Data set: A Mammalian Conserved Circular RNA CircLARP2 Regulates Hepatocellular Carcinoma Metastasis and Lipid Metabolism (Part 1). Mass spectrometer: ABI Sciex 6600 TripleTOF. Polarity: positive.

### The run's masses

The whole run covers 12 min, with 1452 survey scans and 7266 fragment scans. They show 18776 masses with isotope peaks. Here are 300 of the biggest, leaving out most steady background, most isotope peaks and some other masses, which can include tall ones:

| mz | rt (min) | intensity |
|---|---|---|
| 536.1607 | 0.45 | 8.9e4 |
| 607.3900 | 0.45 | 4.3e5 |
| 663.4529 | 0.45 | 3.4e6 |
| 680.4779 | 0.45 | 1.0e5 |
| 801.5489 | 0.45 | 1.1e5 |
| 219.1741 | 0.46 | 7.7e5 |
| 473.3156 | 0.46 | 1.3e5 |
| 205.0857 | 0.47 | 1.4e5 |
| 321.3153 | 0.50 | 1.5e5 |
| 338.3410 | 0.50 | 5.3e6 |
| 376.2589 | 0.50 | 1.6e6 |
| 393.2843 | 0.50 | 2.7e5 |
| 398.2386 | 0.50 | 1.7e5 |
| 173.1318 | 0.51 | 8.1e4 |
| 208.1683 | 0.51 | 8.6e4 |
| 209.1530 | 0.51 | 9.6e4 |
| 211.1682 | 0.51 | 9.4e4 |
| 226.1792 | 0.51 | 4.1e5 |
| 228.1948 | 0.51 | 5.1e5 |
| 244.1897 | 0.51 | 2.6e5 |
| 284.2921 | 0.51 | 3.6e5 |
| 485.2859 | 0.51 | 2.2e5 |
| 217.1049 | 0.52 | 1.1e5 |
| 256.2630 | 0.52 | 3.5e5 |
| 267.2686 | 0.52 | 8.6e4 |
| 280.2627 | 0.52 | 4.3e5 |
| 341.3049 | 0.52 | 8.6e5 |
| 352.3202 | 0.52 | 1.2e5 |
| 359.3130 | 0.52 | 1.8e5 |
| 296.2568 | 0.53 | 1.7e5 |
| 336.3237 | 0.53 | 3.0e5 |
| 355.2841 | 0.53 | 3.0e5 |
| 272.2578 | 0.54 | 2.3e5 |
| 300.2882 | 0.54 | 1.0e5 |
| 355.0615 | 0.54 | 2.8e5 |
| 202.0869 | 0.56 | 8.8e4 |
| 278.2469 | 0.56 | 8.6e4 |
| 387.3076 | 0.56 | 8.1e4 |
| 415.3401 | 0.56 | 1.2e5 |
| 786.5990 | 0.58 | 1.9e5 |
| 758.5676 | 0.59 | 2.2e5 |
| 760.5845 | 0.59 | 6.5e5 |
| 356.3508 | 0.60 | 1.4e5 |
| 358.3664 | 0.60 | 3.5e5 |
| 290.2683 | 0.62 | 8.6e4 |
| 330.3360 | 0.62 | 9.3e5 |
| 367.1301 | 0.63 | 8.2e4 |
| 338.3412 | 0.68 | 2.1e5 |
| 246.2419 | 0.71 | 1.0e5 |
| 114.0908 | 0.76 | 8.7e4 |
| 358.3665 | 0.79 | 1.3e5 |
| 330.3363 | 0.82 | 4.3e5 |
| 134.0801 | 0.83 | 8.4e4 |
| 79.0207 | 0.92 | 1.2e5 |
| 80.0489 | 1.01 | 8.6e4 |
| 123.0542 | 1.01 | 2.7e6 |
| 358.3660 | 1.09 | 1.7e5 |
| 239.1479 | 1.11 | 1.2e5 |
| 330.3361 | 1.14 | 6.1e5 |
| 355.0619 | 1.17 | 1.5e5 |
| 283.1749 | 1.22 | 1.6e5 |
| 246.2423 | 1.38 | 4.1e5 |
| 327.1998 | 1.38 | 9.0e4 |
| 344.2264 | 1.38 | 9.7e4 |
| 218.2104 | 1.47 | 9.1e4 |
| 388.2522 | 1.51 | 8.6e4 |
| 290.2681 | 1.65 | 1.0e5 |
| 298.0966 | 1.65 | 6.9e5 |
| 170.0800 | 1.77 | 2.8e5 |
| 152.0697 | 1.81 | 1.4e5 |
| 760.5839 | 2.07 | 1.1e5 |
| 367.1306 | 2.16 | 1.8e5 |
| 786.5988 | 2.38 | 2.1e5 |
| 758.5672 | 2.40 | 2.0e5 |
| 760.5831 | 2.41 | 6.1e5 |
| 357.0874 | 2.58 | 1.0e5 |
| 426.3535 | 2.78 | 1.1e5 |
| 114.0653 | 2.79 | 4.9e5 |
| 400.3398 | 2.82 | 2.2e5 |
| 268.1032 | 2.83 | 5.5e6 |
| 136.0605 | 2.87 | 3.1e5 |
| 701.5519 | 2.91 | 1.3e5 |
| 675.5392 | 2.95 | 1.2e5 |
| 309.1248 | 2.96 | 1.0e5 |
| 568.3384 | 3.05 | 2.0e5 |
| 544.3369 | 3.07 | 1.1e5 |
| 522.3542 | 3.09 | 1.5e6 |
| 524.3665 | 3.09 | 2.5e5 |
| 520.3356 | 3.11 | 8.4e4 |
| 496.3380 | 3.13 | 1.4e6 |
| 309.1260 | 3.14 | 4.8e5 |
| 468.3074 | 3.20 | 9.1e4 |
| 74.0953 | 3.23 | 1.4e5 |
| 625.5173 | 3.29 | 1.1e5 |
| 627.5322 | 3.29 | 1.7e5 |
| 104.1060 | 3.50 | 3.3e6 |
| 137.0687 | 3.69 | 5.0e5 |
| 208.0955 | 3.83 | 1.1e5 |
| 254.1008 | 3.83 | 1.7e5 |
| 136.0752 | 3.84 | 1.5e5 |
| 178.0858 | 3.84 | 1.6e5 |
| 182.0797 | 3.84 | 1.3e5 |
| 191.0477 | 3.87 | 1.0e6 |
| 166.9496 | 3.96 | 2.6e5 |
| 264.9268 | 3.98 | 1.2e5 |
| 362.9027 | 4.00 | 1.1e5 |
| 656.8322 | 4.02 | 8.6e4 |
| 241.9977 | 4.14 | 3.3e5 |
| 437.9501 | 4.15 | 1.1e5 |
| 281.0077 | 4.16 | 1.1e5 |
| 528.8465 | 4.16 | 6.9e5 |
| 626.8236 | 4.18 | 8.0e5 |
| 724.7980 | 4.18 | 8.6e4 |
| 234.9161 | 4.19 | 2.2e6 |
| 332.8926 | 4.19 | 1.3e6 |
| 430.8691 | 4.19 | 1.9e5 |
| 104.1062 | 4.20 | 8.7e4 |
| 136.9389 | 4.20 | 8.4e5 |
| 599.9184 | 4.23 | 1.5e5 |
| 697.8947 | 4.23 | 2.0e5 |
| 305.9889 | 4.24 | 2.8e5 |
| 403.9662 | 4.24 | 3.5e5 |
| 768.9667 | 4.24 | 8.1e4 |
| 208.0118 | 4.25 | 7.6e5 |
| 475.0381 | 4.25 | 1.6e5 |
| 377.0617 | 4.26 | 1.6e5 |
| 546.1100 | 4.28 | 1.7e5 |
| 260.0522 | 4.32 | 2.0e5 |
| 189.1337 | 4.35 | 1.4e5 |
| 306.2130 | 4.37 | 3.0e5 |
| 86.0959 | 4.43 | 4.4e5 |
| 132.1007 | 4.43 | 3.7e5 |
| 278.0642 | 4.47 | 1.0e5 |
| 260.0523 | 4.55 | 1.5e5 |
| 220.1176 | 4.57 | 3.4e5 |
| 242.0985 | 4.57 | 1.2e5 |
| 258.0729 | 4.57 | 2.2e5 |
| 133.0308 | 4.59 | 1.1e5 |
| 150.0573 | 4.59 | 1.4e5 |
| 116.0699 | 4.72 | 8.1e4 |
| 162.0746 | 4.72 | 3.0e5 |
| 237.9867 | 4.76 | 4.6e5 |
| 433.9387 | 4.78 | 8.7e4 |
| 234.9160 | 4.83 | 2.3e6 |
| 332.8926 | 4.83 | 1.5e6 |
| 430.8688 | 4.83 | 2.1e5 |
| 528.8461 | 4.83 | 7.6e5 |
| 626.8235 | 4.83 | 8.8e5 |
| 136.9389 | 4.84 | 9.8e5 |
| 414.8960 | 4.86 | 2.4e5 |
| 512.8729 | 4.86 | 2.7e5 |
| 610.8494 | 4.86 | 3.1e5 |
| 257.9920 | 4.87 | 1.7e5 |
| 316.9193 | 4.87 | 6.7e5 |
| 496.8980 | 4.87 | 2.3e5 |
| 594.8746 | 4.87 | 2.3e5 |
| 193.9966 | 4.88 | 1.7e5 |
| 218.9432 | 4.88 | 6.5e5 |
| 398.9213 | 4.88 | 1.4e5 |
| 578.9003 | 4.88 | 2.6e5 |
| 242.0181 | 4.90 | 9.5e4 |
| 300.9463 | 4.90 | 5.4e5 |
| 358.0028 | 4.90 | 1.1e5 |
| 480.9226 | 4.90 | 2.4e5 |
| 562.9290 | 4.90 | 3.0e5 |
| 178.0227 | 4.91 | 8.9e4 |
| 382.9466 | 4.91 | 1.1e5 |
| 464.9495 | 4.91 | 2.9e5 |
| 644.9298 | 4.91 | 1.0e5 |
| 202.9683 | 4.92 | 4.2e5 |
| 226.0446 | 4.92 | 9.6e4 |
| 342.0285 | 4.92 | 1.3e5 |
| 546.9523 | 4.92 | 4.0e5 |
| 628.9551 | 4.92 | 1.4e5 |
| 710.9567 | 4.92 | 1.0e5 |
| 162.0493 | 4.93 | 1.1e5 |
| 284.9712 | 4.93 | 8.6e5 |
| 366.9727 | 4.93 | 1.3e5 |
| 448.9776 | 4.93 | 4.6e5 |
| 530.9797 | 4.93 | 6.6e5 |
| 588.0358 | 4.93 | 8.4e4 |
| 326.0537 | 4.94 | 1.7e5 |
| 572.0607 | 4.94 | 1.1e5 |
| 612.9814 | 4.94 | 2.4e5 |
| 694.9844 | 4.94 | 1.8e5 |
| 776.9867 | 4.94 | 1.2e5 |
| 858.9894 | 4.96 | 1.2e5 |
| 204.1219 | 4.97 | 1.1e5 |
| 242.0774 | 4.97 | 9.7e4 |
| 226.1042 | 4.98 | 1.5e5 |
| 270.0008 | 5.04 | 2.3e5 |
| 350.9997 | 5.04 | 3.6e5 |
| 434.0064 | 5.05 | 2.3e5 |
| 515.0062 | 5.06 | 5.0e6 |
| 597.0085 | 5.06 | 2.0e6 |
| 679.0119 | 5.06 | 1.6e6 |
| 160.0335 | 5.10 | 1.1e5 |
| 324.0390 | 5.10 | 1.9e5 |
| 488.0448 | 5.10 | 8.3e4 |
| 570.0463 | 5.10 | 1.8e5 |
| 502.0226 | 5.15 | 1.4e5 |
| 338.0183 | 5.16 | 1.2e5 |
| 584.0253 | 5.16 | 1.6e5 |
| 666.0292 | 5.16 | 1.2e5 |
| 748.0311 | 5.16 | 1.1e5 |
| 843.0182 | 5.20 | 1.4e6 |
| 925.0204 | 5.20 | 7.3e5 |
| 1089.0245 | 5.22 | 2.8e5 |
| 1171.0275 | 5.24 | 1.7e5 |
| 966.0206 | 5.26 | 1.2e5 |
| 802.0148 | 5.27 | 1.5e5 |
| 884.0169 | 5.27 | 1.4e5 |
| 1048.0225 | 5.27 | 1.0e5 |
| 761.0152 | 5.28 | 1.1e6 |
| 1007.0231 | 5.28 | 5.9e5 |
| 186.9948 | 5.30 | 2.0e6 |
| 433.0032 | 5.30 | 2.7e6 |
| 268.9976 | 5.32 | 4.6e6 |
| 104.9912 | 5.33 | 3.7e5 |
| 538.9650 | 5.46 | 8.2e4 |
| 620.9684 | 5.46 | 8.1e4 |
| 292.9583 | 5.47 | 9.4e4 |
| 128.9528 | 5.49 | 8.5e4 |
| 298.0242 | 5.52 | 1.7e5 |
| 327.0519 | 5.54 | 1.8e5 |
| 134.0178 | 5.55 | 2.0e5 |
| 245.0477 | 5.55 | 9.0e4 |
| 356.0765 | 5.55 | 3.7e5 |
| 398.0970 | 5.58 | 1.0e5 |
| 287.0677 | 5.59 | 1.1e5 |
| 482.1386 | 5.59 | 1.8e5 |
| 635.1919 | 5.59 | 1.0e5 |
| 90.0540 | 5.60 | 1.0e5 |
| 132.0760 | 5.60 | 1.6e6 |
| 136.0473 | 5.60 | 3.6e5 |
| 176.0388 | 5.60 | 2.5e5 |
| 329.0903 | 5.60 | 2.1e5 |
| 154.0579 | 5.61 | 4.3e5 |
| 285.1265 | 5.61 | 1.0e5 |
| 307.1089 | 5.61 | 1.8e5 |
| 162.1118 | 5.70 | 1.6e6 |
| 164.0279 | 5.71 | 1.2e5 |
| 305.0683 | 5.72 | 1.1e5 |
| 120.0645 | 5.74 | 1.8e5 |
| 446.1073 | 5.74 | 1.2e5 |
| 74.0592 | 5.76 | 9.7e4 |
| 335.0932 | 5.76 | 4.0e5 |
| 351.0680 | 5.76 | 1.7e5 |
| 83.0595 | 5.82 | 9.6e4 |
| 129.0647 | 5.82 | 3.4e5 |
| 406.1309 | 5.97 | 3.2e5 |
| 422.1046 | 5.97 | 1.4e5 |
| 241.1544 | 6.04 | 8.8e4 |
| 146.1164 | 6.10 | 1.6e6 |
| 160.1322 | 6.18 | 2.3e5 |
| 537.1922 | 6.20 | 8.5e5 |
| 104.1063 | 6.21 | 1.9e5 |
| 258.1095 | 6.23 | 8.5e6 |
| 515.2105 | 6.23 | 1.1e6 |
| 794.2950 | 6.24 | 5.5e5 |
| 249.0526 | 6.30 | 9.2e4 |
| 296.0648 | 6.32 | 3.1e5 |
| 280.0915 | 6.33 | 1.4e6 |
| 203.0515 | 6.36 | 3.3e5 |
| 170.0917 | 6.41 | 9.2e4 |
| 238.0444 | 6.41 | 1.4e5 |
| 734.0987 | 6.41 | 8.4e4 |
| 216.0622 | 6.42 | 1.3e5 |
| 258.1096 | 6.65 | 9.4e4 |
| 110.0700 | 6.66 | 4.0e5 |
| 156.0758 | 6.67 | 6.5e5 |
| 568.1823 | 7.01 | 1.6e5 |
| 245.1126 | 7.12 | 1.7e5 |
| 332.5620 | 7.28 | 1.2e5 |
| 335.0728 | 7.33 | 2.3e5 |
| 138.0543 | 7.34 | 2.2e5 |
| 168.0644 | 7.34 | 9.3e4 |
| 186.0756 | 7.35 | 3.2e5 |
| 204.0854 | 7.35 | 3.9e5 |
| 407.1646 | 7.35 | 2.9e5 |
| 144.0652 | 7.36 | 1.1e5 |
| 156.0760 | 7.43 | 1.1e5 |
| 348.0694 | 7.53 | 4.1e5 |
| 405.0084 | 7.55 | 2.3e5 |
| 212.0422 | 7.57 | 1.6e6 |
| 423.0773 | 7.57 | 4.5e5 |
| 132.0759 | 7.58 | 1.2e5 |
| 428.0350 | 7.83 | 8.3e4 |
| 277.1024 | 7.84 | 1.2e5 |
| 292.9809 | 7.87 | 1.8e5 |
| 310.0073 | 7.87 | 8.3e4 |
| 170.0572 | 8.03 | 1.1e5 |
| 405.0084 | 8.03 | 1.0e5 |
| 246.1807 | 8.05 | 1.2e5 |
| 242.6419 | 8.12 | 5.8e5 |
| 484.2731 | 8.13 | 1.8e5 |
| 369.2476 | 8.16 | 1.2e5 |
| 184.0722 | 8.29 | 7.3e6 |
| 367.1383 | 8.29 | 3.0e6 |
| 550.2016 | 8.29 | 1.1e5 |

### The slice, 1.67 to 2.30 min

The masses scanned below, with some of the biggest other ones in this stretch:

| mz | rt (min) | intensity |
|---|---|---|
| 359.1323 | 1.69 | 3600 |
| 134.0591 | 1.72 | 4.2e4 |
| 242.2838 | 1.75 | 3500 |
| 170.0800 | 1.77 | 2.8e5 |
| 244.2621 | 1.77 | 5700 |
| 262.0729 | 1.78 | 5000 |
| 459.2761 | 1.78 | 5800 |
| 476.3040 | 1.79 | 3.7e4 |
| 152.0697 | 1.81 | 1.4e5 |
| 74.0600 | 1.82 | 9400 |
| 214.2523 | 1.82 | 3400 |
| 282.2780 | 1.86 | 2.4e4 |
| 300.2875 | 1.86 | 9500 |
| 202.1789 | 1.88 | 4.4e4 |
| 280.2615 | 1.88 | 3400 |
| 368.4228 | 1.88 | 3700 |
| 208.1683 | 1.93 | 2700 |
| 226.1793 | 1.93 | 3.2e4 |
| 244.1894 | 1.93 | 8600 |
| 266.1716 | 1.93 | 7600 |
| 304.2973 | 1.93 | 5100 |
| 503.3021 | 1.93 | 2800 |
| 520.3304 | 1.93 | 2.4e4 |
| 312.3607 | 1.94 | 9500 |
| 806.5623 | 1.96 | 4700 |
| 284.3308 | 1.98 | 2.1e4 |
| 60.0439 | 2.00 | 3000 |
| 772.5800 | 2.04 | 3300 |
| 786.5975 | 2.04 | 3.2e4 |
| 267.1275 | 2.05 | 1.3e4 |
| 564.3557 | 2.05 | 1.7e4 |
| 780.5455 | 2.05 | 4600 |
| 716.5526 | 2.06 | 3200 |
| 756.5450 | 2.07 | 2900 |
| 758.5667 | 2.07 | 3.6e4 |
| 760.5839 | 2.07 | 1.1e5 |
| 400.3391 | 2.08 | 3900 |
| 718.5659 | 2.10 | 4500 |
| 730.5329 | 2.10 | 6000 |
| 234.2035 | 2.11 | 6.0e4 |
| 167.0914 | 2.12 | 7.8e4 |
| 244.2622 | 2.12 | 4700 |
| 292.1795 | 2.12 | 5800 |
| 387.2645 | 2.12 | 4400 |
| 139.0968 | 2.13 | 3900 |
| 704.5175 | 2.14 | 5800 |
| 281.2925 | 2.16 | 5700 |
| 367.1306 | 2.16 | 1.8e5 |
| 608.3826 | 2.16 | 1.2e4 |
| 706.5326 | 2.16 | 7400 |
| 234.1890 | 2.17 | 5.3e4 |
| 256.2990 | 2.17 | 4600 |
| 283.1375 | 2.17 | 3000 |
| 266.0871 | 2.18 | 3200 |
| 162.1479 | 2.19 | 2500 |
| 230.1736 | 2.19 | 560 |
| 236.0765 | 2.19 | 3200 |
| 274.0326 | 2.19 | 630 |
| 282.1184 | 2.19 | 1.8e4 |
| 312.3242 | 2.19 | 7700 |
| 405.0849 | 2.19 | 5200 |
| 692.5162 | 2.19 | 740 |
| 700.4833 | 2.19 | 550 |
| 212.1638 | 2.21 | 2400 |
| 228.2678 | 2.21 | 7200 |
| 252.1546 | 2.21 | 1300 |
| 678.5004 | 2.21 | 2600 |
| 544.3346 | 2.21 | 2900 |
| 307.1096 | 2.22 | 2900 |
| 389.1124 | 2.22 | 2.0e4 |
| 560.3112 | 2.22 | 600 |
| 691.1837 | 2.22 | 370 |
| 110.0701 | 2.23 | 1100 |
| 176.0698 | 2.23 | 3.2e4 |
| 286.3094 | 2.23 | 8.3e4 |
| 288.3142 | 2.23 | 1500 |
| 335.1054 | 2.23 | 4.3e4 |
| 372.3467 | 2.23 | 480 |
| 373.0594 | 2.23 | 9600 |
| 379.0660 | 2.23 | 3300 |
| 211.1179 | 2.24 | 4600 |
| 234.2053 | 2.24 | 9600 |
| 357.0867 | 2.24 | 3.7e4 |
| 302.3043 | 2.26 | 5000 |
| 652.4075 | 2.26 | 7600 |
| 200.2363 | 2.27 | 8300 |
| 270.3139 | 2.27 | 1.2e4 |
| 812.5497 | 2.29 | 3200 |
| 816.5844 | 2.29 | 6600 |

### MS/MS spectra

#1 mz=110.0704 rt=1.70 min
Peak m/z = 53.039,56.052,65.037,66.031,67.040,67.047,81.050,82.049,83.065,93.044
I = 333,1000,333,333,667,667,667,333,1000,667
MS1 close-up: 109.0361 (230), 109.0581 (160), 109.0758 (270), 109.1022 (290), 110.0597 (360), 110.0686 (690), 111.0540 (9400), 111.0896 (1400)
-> C5H8N3+; most likely C5H7N3 as [M+H]+. No structure assigned. Some main peaks are unassigned, so the spectrum may be mixed.

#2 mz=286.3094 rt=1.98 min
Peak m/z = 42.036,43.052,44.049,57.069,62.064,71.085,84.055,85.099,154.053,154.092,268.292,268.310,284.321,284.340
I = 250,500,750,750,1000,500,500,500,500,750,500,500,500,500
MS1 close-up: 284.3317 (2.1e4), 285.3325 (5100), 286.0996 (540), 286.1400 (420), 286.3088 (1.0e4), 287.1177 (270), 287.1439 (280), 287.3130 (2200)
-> Ion formula probably C18H40NO+.

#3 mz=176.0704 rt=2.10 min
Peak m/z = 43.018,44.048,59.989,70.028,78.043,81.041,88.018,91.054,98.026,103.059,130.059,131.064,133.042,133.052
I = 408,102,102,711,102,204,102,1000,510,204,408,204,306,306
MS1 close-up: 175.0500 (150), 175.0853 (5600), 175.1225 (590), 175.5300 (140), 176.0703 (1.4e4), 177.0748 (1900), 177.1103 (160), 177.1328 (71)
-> The ion is C10H10NO2+. Possibly formed in the source. (p = 1.00).
Assigned peaks: 43.018: C2H3O+; 70.028: C3H4NO+; 91.054: C7H7+ loss of C3H3NO2

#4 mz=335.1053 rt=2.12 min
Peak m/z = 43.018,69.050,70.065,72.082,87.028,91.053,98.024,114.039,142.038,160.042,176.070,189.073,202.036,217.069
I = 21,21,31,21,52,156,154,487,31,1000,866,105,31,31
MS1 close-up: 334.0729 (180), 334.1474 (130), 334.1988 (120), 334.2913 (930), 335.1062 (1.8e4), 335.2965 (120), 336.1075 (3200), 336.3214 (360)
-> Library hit: Penicillin G; C16H18N2O4S; [M+H]+; CC1(C)SC2C(N=C(O)Cc3ccccc3)C(=O)N2C1C(=O)O. Isomers are not excluded. (Organic acids and derivatives > Carboxylic acids and derivatives).
Assigned peaks: 70.065: C4H8N+; 98.024: C4H4NO2+; 160.042: C6H10NO2S+; 176.070: C10H10NO2+; 189.073: C12H13S+

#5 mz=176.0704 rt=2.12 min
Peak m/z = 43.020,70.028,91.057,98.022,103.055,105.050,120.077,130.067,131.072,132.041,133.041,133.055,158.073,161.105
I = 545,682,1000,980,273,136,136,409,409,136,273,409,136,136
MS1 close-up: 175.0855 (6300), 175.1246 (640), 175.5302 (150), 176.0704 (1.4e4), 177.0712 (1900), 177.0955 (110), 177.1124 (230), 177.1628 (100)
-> Elutes with scan 4, which has this ion among its fragments, so it may be a piece broken off in the ion source. Without that clue: The ion is C10H10NO2+. Possibly formed in the source. Some main peaks are unassigned, so the spectrum may be mixed.

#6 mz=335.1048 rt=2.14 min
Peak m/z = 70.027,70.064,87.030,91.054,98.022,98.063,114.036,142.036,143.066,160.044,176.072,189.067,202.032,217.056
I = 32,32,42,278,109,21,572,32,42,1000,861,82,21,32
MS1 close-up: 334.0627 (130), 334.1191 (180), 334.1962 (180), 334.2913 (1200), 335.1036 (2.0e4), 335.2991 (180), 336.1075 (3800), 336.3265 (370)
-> [M+H]+ of Penicillin G (C16H18N2O4S); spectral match. CC1(C)SC2C(N=C(O)Cc3ccccc3)C(=O)N2C1C(=O)O. (Organic acids and derivatives / Carboxylic acids and derivatives).
Assigned peaks: 70.064: C4H8N+; 91.054: C7H7+ benzyl/tropylium; 98.022: C4H4NO2+; 114.036: C5H8NS+; 160.044: C6H10NO2S+; 176.072: C7H14NO2S+; 189.067: C10H9N2O2+

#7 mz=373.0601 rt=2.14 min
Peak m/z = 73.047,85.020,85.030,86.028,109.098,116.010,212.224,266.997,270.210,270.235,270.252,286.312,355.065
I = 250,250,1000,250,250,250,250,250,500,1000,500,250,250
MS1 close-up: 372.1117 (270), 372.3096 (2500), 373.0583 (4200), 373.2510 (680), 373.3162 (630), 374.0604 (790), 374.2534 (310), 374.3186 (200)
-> Elutes with scan 4, and the two masses fit one molecule, C16H18N2O4S, as [M+H]+ there and [M+K]+ here. That would make the ion C16H18KN2O4S+.

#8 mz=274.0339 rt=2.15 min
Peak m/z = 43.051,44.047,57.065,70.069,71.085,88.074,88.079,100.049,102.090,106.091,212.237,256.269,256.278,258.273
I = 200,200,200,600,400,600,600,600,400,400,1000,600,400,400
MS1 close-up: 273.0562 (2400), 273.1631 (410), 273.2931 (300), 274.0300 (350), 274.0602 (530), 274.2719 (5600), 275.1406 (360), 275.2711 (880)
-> By mass alone: 71.085 C5H11+.

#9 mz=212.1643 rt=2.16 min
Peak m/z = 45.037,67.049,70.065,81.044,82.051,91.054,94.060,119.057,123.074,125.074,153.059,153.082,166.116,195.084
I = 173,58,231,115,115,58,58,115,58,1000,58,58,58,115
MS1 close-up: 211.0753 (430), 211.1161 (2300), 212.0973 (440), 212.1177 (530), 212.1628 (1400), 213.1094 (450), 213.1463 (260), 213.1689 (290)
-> Ion formula probably C12H22NO2+. This ion alone may not settle the call. Some main peaks are unassigned, so the spectrum may be mixed.

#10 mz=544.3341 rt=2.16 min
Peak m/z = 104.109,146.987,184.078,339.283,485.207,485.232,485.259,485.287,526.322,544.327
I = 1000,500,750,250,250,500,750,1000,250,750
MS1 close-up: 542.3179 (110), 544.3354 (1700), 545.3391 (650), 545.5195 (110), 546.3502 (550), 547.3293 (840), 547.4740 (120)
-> Mass differences fit H2O to 526.322, C3H9N to 485.259.

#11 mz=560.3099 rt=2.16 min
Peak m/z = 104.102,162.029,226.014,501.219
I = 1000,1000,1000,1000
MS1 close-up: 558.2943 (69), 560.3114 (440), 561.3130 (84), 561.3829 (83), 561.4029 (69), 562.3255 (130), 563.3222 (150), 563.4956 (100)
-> The ion is C26H52KNO7P+. This ion alone may not settle the call.

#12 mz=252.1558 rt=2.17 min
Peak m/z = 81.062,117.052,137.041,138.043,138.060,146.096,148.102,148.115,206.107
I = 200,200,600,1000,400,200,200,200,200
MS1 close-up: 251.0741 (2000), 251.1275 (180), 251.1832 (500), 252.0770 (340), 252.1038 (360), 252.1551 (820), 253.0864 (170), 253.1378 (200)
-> Ion formula probably C12H23NNaO3+. This ion alone may not settle the call. Some main peaks are unassigned, so the spectrum may be mixed. The spectrum may be mixed.

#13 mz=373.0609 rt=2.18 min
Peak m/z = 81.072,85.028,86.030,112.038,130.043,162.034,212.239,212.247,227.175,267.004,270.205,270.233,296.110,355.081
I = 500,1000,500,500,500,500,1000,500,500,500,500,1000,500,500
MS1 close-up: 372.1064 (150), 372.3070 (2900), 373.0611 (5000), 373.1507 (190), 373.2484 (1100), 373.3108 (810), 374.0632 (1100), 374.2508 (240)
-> Comes out with scan 4, and together they fit one molecule, C16H18N2O4S, as [M+H]+ there and [M+K]+ here. So this ion is probably C16H18KN2O4S+.

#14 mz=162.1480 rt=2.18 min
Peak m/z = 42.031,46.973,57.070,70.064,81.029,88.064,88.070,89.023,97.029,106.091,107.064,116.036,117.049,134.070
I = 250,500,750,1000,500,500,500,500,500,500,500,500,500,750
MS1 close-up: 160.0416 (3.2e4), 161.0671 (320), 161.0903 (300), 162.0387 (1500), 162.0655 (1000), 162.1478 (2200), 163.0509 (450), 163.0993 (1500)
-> By mass alone: 57.070 C4H9+. The spectrum may be mixed.

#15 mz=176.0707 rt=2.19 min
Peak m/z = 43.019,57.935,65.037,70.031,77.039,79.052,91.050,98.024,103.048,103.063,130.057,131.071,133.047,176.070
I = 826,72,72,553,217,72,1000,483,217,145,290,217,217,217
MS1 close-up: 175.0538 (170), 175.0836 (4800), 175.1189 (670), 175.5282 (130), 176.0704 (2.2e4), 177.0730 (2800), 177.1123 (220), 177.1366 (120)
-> Elutes with scan 4, whose fragments include this mass, so it may be a piece formed before the scan. Going by this scan only: The ion is C10H10NO2+. Possibly formed in the source. Some main peaks are unassigned, so the spectrum may be mixed.

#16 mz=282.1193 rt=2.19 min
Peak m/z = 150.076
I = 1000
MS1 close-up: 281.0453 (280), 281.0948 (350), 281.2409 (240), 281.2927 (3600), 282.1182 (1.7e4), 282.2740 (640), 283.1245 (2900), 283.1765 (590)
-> The ion is C11H16N5O4+. (p = 1.00)

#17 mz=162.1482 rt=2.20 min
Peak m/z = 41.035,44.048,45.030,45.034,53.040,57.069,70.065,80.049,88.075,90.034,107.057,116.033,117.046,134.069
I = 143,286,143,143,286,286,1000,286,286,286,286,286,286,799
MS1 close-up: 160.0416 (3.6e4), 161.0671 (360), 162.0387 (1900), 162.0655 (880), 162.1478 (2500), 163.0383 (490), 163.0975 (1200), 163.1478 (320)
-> Ion formula probably C8H20NO2+. Some main peaks are unassigned, so the spectrum may be mixed. The spectrum may be mixed.

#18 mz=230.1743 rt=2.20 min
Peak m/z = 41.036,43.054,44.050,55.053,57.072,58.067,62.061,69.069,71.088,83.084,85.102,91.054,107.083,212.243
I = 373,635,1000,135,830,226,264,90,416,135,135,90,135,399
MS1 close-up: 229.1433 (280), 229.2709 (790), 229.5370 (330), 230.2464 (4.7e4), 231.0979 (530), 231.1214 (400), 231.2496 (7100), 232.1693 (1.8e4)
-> Ion formula probably C12H24NO3+. The spectrum may be mixed.

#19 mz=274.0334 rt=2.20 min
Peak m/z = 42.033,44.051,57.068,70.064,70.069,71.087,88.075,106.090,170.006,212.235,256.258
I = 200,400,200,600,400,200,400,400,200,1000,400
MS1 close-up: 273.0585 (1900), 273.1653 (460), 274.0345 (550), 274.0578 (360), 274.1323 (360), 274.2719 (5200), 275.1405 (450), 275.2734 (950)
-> By mass alone: 88.075 C4H10NO+, 70.064 C4H8N+, 42.033 C2H4N+. The spectrum may be mixed.

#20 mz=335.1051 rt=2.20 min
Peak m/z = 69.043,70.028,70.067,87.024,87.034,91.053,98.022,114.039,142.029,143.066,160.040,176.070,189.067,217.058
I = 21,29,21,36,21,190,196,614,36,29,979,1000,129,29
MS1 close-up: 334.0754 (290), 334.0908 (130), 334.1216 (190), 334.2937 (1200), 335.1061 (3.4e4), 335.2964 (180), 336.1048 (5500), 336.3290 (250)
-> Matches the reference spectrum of Penicillin G. Formula C16H18N2O4S, ion [M+H]+, structure CC1(C)SC2C(N=C(O)Cc3ccccc3)C(=O)N2C1C(=O)O. Stereochemistry is not determined. Belongs to Organic acids and derivatives > Carboxylic acids and derivatives.
Assigned peaks: 98.022: C4H4NO2+; 160.040: C9H6NO2+; 176.070: C10H10NO2+; 189.067: C10H9N2O2+

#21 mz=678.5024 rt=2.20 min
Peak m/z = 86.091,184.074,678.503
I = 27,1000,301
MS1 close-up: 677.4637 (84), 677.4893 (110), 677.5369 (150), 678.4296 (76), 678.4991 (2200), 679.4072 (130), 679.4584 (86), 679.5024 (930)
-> Probably PC 28:0, C36H72NO8P, as [M+H]+. A better scan would help confirm this. (p = 0.89)

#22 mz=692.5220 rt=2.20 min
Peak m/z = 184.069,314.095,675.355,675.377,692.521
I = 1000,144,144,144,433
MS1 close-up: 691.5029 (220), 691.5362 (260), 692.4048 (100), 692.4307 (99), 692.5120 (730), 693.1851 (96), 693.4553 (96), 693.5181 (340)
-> The ion is C37H75NO8P+. Some main peaks are unassigned, so the spectrum may be mixed.

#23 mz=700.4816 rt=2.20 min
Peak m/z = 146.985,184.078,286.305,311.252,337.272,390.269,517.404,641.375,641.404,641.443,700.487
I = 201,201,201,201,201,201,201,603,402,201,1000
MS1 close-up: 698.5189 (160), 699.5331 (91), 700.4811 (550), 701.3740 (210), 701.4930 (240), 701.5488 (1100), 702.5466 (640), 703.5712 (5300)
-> Appears at about the same time as scan 21, and together they fit one molecule, C36H72NO8P, as [M+H]+ there and [M+Na]+ here. So this ion is probably C36H72NNaO8P+.

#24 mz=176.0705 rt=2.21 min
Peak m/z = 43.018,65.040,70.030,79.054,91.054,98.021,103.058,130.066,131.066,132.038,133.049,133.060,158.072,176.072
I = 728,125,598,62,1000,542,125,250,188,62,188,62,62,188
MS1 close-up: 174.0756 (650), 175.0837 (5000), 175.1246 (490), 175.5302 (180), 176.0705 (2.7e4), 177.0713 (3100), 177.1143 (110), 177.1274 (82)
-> Elutes with scan 4, whose fragments include this mass, so it may be a piece broken off in the ion source. From this scan alone: The ion is C10H10NO2+. Possibly formed in the source. (p = 1.00).
Assigned peaks: 43.018: C2H3O+; 70.030: C3H4NO+; 79.054: C6H7+ loss of C4H3NO2; 91.054: C7H7+ loss of C3H3NO2; 130.066: C9H8N+ loss of CH2O2; 176.072: C10H10NO2+ precursor

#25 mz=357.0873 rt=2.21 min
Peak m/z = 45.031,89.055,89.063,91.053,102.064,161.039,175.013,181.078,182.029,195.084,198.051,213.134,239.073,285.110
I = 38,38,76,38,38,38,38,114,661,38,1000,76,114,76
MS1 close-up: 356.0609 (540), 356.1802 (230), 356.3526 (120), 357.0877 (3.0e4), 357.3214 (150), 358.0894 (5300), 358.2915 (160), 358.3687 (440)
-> Elutes with scan 4, and together they fit one molecule, C16H18N2O4S, as [M+H]+ there and [M+Na]+ here. [M+Na]+ of C16H18N2O4S; probably Penicillin G, CC1(C)SC2C(NC(=O)Cc3ccccc3)C(=O)N2C1C(=O)O or a near isomer. (p = 0.89). Likely class: Peptidomimetics.
Assigned peaks: 198.051: C10H9NNaO2+; 239.073: C12H15O3S+; 285.110: C15H18NaO4+ loss of CN2S

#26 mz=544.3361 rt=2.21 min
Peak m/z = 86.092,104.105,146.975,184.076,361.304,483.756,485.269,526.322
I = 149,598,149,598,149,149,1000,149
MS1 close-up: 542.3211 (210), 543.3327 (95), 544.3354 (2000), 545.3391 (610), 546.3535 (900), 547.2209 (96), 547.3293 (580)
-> Ion formula probably C26H52NNaO7P+. A better scan would help confirm this.

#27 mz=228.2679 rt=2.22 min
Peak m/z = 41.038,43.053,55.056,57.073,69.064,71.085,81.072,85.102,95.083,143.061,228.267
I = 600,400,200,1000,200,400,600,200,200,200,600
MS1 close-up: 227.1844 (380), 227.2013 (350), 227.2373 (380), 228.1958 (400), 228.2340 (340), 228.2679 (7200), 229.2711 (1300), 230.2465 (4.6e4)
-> Ion formula probably C15H34N+. The call may need more than this one scan. Some main peaks are unassigned, so the spectrum may be mixed.

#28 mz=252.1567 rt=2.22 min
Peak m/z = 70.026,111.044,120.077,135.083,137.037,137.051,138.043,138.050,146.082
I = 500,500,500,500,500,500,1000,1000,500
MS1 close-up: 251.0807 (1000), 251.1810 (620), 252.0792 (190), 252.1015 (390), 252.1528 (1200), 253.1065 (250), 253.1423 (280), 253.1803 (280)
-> Ion formula probably C12H23NNaO3+. This ion alone may not settle the call. (p = 0.78).
Assigned peaks: 70.026: CH5NNaO+; 111.044: C6H7O2+; 120.077: C6H11NNa+; 146.082: C6H12NO3+

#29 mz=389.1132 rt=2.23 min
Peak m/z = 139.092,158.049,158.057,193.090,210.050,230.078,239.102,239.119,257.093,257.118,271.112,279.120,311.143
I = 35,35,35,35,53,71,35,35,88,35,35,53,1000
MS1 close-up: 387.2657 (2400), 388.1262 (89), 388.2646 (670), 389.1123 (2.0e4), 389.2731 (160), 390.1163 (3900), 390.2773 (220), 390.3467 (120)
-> Ion formula probably C17H22N2NaO5S+. A better scan would help confirm this. Some main peaks are unassigned, so the spectrum may be mixed.

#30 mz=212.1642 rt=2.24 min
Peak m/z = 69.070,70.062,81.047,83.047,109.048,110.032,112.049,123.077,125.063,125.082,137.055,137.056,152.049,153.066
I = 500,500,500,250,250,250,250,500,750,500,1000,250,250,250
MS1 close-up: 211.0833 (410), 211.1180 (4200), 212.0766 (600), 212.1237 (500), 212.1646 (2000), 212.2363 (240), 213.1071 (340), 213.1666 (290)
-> Ion formula probably C12H22NO2+. This ion alone may not settle the call. Some main peaks are unassigned, so the spectrum may be mixed.

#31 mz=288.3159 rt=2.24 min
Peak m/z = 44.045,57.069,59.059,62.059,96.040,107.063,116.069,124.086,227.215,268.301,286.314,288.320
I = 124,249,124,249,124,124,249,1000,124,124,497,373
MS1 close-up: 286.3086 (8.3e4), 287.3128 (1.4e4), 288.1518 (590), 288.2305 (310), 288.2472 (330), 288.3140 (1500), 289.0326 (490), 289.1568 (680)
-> By mass alone: 62.059 C2H8NO+, 59.059 C2H7N2+, 57.069 C4H9+. The spectrum may be mixed.

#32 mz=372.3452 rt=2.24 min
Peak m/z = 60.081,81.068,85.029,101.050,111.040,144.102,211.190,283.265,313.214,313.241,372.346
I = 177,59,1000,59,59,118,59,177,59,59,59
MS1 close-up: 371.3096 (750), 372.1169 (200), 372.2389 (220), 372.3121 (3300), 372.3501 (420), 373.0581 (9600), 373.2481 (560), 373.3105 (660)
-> Ranked ion formulas (unconfirmed): C22H46NO3+, score 0.71. The first would be C22H45NO3 as [M+H]+. Assuming C22H46NO3+: peaks explained: 283.265 C18H35O2+, 144.102 C7H14NO2+, 85.029 C4H5O2+, 81.068 C6H9+, 60.081 C3H10N+.

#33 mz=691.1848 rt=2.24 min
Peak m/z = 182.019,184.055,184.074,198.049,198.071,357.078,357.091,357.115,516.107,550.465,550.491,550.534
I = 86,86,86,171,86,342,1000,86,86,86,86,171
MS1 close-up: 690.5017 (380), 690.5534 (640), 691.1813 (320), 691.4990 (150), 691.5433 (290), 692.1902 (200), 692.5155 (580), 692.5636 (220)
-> Comes out with scan 4, and the two masses fit one molecule, C16H18N2O4S, as [M+H]+ there and [2M+Na]+ here. [2M+Na]+ of C16H18N2O4S; a weak lead is Penicillin G, CC1(C)SC2C(NC(=O)Cc3ccccc3)C(=O)N2C1C(=O)O or something close to it. This ion alone may not settle the call. (p = 0.66) The spectrum may be mixed.
Assigned peaks: 182.019: C6H4N3O4+

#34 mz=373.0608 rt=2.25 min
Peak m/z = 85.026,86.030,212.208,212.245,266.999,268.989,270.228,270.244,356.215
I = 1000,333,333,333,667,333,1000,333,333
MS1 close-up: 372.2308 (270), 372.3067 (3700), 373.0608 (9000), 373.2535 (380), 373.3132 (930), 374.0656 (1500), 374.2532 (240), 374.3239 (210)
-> Comes out with scan 4, and together they fit one molecule, C16H18N2O4S, as [M+H]+ there and [M+K]+ here. That would make the ion C16H18KN2O4S+.

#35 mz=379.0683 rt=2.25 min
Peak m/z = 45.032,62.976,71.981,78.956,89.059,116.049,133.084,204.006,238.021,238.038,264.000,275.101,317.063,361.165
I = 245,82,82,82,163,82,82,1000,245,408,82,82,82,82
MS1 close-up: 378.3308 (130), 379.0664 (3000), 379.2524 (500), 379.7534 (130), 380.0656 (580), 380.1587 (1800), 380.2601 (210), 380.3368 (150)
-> Ranked ion formulas (unconfirmed): C13H16N4NaO6S+, score 0.09. By mass alone: 116.049 C8H6N+, 89.059 C4H9O2+, 45.032 C2H5O+.

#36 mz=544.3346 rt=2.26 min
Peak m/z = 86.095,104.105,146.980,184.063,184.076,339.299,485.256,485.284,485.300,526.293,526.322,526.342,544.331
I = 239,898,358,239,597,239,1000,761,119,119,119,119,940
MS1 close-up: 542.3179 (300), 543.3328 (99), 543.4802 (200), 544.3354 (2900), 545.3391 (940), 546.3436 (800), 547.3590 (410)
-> Mass differences fit H2O to 526.322. By mass alone: 86.095 C5H12N+.

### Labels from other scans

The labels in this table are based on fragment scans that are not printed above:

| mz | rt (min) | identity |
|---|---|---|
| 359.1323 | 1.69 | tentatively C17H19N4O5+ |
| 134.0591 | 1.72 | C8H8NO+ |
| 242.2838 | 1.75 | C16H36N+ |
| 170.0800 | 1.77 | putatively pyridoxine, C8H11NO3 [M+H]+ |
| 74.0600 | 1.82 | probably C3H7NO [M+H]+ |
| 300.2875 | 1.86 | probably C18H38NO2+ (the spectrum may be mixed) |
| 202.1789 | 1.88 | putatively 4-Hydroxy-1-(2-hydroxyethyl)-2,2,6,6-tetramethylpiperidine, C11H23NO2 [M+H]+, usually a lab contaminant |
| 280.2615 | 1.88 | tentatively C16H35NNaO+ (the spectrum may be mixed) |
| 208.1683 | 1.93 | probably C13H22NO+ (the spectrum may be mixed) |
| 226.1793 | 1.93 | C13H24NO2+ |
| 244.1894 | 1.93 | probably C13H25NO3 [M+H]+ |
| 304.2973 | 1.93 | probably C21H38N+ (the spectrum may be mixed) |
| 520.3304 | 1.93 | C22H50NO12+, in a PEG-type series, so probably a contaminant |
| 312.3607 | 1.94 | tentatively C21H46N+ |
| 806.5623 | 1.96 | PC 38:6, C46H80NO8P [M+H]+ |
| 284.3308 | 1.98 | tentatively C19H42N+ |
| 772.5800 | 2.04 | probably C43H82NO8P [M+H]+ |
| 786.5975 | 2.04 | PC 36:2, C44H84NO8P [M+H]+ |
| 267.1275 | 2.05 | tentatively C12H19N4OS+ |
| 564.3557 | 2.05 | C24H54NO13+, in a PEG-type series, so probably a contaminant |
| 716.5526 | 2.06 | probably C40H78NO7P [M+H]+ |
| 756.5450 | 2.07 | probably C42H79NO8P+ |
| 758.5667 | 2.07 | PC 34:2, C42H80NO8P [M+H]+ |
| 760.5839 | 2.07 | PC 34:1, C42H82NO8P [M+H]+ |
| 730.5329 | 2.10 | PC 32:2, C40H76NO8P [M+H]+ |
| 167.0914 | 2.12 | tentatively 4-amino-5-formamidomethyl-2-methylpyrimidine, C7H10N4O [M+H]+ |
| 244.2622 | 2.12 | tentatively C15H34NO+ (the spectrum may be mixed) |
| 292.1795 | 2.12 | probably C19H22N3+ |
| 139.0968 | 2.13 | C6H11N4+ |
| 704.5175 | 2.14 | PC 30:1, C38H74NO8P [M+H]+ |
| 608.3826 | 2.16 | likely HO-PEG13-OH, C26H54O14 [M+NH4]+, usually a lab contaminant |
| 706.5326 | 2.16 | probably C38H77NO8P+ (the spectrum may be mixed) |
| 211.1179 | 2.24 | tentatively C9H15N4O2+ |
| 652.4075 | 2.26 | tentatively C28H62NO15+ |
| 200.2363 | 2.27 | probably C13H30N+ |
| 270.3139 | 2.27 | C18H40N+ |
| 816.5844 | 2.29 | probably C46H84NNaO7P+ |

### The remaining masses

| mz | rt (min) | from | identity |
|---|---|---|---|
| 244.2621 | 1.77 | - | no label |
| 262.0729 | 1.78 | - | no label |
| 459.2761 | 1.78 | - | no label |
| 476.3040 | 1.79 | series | probably an ethoxylated polymer, in a series 44.026 Da apart in neutral mass |
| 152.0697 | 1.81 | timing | probably [M+H-H2O]+ of the molecule that gives 170.0800 (putatively pyridoxine) |
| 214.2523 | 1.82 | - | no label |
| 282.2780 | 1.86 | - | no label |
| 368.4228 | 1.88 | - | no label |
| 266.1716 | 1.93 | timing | probably [M+Na]+ of the molecule that gives 244.1894 (C13H25NO3) |
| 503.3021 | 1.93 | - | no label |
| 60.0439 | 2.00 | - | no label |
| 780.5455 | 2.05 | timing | probably [M+Na]+ of the molecule that gives 758.5667 (PC 34:2) |
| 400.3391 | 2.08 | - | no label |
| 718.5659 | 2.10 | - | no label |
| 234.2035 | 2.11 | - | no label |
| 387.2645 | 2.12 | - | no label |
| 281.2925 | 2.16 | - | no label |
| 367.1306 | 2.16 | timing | probably [M+H]+ of the molecule that gives 389.1124 (tentatively C17H22N2O5S) |
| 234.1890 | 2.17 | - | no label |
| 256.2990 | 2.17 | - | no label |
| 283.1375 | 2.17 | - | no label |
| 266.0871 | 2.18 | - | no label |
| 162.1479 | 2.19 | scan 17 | tentatively C8H20NO2+ (the spectrum may be mixed) |
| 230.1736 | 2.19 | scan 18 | tentatively C12H24NO3+ (the spectrum may be mixed) |
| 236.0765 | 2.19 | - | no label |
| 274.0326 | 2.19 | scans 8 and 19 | no label |
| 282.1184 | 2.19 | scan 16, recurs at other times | C11H16N5O4+ (perhaps background, or a peak's tail) |
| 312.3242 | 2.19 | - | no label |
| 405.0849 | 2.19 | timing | probably [M+K]+ of the molecule that gives 389.1124 (tentatively C17H22N2O5S) |
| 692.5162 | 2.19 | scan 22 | probably C37H75NO8P+ (the spectrum may be mixed) |
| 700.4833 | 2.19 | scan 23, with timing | probably [M+Na]+ of the molecule that gives 678.5004 (likely PC 28:0) |
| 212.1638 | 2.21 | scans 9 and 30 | tentatively C12H22NO2+ (the spectrum may be mixed) |
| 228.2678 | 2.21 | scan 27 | tentatively C15H34N+ (the spectrum may be mixed) |
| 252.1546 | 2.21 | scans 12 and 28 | tentatively C12H23NNaO3+ (the spectrum may be mixed) |
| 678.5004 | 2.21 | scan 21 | likely PC 28:0, C36H72NO8P [M+H]+ |
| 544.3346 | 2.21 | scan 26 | tentatively C26H52NNaO7P+ |
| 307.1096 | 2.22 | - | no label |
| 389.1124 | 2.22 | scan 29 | tentatively C17H22N2NaO5S+ (the spectrum may be mixed), which with 367.1306 and 405.0849 fits [M+Na]+ of C17H22N2O5S |
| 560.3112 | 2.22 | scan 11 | probably C26H52KNO7P+ |
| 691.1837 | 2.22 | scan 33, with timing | probably [2M+Na]+ of the molecule that gives 335.1054 (putatively Penicillin G) |
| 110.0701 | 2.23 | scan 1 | probably C5H7N3 [M+H]+ (the spectrum may be mixed) |
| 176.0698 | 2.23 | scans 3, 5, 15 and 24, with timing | C10H10NO2+, probably an in-source fragment of the molecule that gives 335.1054 (putatively Penicillin G) |
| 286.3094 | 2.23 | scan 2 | tentatively C18H40NO+ |
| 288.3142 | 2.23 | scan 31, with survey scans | probably an isotope peak of 286.3094 |
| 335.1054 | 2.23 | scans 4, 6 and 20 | putatively Penicillin G, C16H18N2O4S [M+H]+ |
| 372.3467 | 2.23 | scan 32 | no label |
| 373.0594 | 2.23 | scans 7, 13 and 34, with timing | probably [M+K]+ of the molecule that gives 335.1054 (putatively Penicillin G) |
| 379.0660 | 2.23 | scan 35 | no label |
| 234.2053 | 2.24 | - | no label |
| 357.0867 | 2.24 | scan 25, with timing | probably [M+Na]+ of the molecule that gives 335.1054 (putatively Penicillin G) |
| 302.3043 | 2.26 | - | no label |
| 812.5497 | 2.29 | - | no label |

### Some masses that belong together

- At 1.77 min, 2 masses probably come from one molecule, putatively pyridoxine (C8H11NO3): 170.0800 [M+H]+ and 152.0697 [M+H-H2O]+.
- At 1.93 min, 2 masses probably come from one molecule, C13H25NO3: 244.1894 [M+H]+ and 266.1716 [M+Na]+.
- At 2.07 min, 2 masses probably come from one molecule, PC 34:2 (C42H80NO8P): 758.5667 [M+H]+ and 780.5455 [M+Na]+.
- At 2.21 min, 2 masses probably come from one molecule, likely PC 28:0 (C36H72NO8P): 678.5004 [M+H]+ and 700.4833 [M+Na]+.
- At 2.22 min, 3 masses probably come from one molecule, C17H22N2O5S: 389.1124 [M+Na]+, 367.1306 [M+H]+ and 405.0849 [M+K]+.
- At 2.23 min, 5 masses probably come from one molecule, putatively Penicillin G (C16H18N2O4S): 335.1054 [M+H]+, 357.0867 [M+Na]+, 373.0594 [M+K]+, 691.1837 [2M+Na]+ and 176.0698 fragment.